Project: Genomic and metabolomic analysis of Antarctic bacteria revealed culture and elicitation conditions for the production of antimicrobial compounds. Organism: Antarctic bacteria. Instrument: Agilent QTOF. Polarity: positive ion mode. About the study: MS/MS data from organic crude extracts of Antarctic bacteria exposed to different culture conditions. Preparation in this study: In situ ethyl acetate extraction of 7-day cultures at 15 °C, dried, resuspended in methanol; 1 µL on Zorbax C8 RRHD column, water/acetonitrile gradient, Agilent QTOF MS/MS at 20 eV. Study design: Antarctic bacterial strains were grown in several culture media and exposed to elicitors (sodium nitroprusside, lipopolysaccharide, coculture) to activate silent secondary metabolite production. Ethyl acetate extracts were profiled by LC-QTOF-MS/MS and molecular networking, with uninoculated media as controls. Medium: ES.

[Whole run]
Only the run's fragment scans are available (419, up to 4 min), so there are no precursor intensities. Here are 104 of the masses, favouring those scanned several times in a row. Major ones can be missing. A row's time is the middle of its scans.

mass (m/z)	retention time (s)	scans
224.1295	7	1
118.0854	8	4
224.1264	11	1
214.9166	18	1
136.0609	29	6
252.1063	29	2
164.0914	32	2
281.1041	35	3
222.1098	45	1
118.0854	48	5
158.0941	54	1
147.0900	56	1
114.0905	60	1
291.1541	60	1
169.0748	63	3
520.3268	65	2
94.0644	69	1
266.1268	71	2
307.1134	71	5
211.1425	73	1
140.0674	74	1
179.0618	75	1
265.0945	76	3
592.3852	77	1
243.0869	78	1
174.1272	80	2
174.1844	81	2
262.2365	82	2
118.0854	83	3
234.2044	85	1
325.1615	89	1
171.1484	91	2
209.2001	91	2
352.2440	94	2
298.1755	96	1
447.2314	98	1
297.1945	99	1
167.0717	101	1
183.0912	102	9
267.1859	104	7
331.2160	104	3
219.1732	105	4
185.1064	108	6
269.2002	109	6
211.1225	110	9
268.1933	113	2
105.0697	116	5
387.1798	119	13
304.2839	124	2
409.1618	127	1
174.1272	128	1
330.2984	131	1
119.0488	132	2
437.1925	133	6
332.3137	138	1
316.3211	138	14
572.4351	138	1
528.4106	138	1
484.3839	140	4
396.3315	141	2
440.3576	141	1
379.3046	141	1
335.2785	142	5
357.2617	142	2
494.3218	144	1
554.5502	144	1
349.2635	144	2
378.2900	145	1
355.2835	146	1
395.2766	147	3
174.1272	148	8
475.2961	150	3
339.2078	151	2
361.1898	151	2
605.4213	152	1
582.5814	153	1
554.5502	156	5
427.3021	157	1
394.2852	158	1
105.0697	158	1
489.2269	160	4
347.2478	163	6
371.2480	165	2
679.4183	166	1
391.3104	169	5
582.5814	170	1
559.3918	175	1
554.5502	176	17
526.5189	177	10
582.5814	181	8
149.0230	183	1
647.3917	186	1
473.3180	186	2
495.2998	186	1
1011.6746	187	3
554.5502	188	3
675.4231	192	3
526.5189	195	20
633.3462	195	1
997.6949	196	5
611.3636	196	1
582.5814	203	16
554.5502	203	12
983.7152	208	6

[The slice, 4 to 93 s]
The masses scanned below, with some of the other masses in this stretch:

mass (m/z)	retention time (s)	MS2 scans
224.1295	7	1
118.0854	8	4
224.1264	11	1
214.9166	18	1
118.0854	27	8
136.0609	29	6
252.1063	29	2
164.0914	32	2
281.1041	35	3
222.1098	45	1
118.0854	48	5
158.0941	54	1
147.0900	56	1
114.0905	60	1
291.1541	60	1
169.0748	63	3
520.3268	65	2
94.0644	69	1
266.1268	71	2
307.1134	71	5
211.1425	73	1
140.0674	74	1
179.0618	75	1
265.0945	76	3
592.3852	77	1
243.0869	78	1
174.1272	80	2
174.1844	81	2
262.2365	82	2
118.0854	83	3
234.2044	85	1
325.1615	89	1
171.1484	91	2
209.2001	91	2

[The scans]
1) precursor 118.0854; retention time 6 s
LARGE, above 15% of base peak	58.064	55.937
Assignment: The ion is C5H12NO2+. A better scan would help confirm this. Estimated probability 0.96.
Annotated peaks:
- 58.064 C3H8N+ (loss of C2H4O2)

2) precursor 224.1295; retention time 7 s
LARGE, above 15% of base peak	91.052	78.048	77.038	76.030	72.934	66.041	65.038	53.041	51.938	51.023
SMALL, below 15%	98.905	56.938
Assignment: The ion is C12H18NO3+. A better scan would help confirm this. Estimated probability 0.94.
Annotated peaks:
- 77.038 C6H5+ (loss of C6H13NO3)
- 65.038 C5H5+ (loss of C7H13NO3)
- 51.023 C4H3+ (loss of C8H15NO3)

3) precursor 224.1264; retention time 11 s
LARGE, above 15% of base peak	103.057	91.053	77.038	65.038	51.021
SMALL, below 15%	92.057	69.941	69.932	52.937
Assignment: The ion is C12H18NO3+. A better scan would help confirm this. Estimated probability 0.96.
Annotated peaks:
- 91.053 C7H7+ (loss of C5H11NO3)
- 77.038 C6H5+ (loss of C6H13NO3)
- 65.038 C5H5+ (loss of C7H13NO3)
- 51.021 C4H3+ (loss of C8H15NO3)

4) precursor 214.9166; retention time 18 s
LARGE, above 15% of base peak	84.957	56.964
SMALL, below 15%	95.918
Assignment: Likely inorganic or metal-containing ion. Estimated probability 0.80.

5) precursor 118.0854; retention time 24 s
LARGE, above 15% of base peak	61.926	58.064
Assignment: The ion is C5H12NO2+. A better scan would help confirm this. Estimated probability 0.97.
Annotated peaks:
- 58.064 C3H8N+ (loss of C2H4O2)

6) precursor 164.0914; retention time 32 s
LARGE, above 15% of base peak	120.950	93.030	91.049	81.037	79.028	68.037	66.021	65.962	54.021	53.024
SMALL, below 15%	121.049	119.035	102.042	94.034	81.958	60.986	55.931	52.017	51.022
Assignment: The ion is C7H10N5+. A better scan would help confirm this. Some main peaks are unassigned, so the spectrum may be mixed.

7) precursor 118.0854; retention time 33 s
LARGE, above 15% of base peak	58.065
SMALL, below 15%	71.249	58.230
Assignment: The ion is C5H12NO2+. A better scan would help confirm this. Estimated probability 0.97.
Annotated peaks:
- 58.065 C3H8N+ (loss of C2H4O2)

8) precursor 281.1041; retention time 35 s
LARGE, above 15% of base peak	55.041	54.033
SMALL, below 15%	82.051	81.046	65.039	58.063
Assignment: [2M+Na]+ of C9H7N; best candidate, uncertain: Quinoline, c1ccc2ncccc2c1. This ion alone may not settle the call. Estimated probability 0.65.
Annotated peaks:
- 81.046 C4H5N2+
- 54.033 C3H4N+

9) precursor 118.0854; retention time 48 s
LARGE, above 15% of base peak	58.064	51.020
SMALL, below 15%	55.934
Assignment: The ion is C5H12NO2+. Estimated probability 0.97.
Annotated peaks:
- 58.064 C3H8N+ (loss of C2H4O2)

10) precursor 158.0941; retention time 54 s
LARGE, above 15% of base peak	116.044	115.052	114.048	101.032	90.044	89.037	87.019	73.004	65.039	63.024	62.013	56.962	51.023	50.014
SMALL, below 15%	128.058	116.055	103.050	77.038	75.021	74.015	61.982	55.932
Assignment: By mass alone: 65.039 C5H5+, 51.023 C4H3+.

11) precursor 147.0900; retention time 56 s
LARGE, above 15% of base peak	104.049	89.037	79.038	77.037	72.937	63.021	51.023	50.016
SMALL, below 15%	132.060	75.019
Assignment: [M+H]+ of C9H10N2; best candidate, uncertain: Dimethylbenzimidazole, Cc1cc2nc[nH]c2cc1C. Estimated probability 0.69.
Candidates for C9H10N2 [M+H]+, with the chance of each:
- Dimethylbenzimidazole, Cc1cc2nc[nH]c2cc1C: 0.69
- not listed: 0.31
Annotated peaks:
- 104.049 C7H6N+ (loss of C2H5N)
- 89.037 C7H5+ (loss of C2H6N2)
- 77.037 C6H5+ (loss of C3H6N2)
- 63.021 C5H3+ (loss of C4H8N2)
- 51.023 C4H3+ (loss of C5H8N2)

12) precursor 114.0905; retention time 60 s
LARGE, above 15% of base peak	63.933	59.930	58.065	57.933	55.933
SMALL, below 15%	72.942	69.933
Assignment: Best ion formula, uncertain: C6H12NO+. Some main peaks are unassigned, so the spectrum may be mixed.

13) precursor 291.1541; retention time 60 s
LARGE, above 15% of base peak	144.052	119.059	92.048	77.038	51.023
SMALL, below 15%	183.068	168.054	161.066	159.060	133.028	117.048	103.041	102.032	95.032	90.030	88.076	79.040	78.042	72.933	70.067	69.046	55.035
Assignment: Mass differences fit C8H13NO5 to 88.076. By mass alone: 88.076 C4H10NO+, 69.046 C3H5N2+. Ranked ion formulas (unconfirmed): C12H23N2O6+, score 0.26.

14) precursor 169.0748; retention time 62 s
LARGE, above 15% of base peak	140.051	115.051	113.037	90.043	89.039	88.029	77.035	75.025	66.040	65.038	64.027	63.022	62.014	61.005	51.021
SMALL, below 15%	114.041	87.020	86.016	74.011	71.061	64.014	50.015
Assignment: [M+H]+ of C11H8N2; best candidate, uncertain: Norharman, c1ccc2c(c1)[nH]c1cnccc12. Estimated probability 0.53.
Candidates for C11H8N2 [M+H]+, with the chance of each:
- Norharman, c1ccc2c(c1)[nH]c1cnccc12: 0.53
- C1=Cc2c[nH]c3cccc(c23)C=N1: 0.04
- not listed: 0.43
Annotated peaks:
- 113.037 C9H5+ (loss of C2H4N2)
- 89.039 C7H5+ (loss of C4H4N2)
- 65.038 C5H5+ (loss of C6H4N2)
- 63.022 C5H3+ (loss of C6H6N2)
- 51.021 C4H3+ (loss of C7H6N2)

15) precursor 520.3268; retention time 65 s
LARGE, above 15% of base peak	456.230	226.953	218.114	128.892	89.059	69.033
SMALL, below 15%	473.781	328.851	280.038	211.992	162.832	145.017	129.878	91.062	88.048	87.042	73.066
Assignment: [M+NH4]+ of C22H46O12, probably undecaethylene glycol, OCCOCCOCCOCCOCCOCCOCCOCCOCCOCCOCCO. A better scan would help confirm this. Estimated probability 0.71.
Candidates for C22H46O12 [M+NH4]+, with the chance of each:
- undecaethylene glycol, OCCOCCOCCOCCOCCOCCOCCOCCOCCOCCOCCO: 0.71
- not listed: 0.29
Annotated peaks:
- 89.059 C4H9O2+ (piece *CCOCCO)
- 87.042 C4H7O2+
- 73.066 C4H9O+
- 69.033 C4H5O+

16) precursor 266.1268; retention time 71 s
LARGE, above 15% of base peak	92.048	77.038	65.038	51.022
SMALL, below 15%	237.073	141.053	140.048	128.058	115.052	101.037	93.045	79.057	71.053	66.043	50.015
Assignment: Likely formula C16H15N3O ([M+H]+, ion C16H16N3O+). Estimated probability 0.73.
Annotated peaks:
- 140.048 C10H6N+ (loss of C6H10N2O)
- 101.037 C8H5+ (loss of C8H11N3O)
- 93.045 C5H5N2+ (loss of C11H11NO)
- 92.048 C6H6N+ (loss of C10H10N2O)
- 77.038 C6H5+ (loss of C10H11N3O)
- 65.038 C5H5+
- 51.022 C4H3+

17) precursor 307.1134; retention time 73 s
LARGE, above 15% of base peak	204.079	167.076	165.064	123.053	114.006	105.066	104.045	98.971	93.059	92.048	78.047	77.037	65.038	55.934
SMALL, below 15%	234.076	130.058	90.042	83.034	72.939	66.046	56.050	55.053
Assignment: By mass alone: 56.050 C3H6N+, 55.053 C4H7+.

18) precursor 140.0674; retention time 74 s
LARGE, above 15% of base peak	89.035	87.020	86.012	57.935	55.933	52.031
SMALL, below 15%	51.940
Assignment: Likely formula C5H11NO2 ([M+Na]+, ion C5H11NNaO2+). This ion alone may not settle the call. Estimated probability 0.70.

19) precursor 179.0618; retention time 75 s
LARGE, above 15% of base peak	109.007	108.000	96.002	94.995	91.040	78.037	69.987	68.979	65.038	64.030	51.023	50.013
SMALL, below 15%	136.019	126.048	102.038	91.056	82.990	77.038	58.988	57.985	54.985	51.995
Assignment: [M+H]+ of C9H10N2S; best candidate, uncertain: N,N-dimethyl-1,3-benzothiazol-2-amine, CN(C)c1nc2ccccc2s1. Estimated probability 0.60.
Candidates for C9H10N2S [M+H]+, with the chance of each:
- N,N-dimethyl-1,3-benzothiazol-2-amine, CN(C)c1nc2ccccc2s1: 0.60
- not listed: 0.40
Annotated peaks:
- 102.038 C4H8NS+ (loss of C5H3N)
- 94.995 C5H3S+ (loss of C4H8N2)
- 77.038 C6H5+ (loss of C3H6N2S)
- 68.979 C3HS+ (loss of C6H10N2)
- 65.038 C5H5+ (loss of C4H6N2S)
- 51.023 C4H3+ (loss of C5H8N2S)

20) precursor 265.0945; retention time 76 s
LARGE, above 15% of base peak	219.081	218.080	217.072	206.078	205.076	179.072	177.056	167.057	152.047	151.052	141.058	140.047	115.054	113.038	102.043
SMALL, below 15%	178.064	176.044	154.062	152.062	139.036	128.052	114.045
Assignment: The ion is C16H13N2O2+. A better scan would help confirm this.

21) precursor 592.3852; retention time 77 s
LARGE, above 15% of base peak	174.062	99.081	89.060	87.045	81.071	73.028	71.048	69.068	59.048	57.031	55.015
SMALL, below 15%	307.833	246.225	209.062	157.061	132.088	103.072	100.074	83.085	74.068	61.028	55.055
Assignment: Best ion formula, uncertain: C26H58NO13+. Estimated probability 0.51.
Candidates for C26H54O13 [M+NH4]+, with the chance of each:
- CCC(CO)(COCCOCCOCCOCCOCCO)COCCOCCOCCOCCOCCO (in silico): 0.11
- not listed: 0.89
Annotated peaks:
- 99.081 C6H11O+
- 89.060 C4H9O2+
- 87.045 C4H7O2+
- 83.085 C6H11+
- 81.071 C6H9+
- 73.028 C3H5O2+
- 71.048 C4H7O+
- 61.028 C2H5O2+
- 59.048 C3H7O+
- 55.055 C4H7+

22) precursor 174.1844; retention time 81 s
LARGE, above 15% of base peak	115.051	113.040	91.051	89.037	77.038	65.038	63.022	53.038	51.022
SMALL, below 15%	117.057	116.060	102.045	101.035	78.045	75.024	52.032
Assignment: Best ion formula, uncertain: C10H24NO+. A better scan would help confirm this.

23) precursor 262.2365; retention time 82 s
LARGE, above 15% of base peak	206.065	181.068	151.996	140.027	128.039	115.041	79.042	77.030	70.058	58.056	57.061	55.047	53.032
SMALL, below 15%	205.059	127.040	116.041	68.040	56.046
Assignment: Best ion formula, uncertain: C14H32NO3+. A better scan would help confirm this. Some main peaks are unassigned, so the spectrum may be mixed.

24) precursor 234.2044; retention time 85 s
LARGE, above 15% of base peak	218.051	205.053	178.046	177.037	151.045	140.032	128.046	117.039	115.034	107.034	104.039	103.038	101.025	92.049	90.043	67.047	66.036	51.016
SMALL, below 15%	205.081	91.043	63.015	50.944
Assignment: Best ion formula, uncertain: C12H28NO3+. A better scan would help confirm this. Some main peaks are unassigned, so the spectrum may be mixed.

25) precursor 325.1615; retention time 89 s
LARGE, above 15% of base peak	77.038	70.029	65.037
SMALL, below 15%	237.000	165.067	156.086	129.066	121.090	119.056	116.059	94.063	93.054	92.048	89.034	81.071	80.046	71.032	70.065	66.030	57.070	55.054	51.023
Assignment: By mass alone: 70.065 C4H8N+, 70.029 C3H4NO+, 57.070 C4H9+, 51.023 C4H3+.

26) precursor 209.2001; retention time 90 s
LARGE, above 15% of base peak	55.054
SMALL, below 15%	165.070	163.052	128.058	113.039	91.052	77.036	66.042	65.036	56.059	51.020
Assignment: The ion is C13H25N2+. A better scan would help confirm this. Estimated probability 0.96.
Candidates for C13H24N2 [M+H]+, with the chance of each:
- N,N'-dicyclohexylmethanimidamide, C(=NC1CCCCC1)NC1CCCCC1: 0.13
- not listed: 0.87
Annotated peaks:
- 55.054 C4H7+ (loss of C9H18N2)

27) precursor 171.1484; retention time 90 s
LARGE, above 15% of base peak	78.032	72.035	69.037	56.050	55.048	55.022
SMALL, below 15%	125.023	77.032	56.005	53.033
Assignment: The ion is C9H19N2O+. A better scan would help confirm this. Some main peaks are unassigned, so the spectrum may be mixed.

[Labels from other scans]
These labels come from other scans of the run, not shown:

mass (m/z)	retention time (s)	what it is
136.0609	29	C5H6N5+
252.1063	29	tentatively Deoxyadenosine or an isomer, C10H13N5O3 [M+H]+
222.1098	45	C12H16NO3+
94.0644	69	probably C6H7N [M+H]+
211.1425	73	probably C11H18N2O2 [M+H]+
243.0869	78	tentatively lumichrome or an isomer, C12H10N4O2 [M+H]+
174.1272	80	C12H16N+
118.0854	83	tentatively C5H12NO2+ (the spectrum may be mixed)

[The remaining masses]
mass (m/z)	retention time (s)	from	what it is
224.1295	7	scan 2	probably C12H18NO3+
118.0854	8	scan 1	probably C5H12NO2+
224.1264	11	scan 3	probably C12H18NO3+
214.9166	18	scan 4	probably an inorganic or metal-containing ion
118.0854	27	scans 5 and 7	probably C5H12NO2+
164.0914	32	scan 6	probably C7H10N5+ (the spectrum may be mixed)
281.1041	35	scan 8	tentatively Quinoline, C9H7N [2M+Na]+
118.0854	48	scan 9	C5H12NO2+
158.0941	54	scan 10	unlabelled
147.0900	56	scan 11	tentatively Dimethylbenzimidazole, C9H10N2 [M+H]+
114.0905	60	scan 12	tentatively C6H12NO+ (the spectrum may be mixed)
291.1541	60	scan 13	unlabelled
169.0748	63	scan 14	tentatively Norharman, C11H8N2 [M+H]+
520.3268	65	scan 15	likely undecaethylene glycol, C22H46O12 [M+NH4]+, usually a lab contaminant
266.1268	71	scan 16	probably C16H15N3O [M+H]+
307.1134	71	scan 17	unlabelled
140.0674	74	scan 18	probably C5H11NO2 [M+Na]+
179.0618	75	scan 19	tentatively N,N-dimethyl-1,3-benzothiazol-2-amine, C9H10N2S [M+H]+, usually a lab contaminant
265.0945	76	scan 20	probably C16H13N2O2+
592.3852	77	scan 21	tentatively C26H58NO13+
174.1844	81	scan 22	tentatively C10H24NO+
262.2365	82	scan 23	tentatively C14H32NO3+ (the spectrum may be mixed)
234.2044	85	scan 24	tentatively C12H28NO3+ (the spectrum may be mixed)
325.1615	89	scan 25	unlabelled
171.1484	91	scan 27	probably C9H19N2O+ (the spectrum may be mixed)
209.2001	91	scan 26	probably C13H25N2+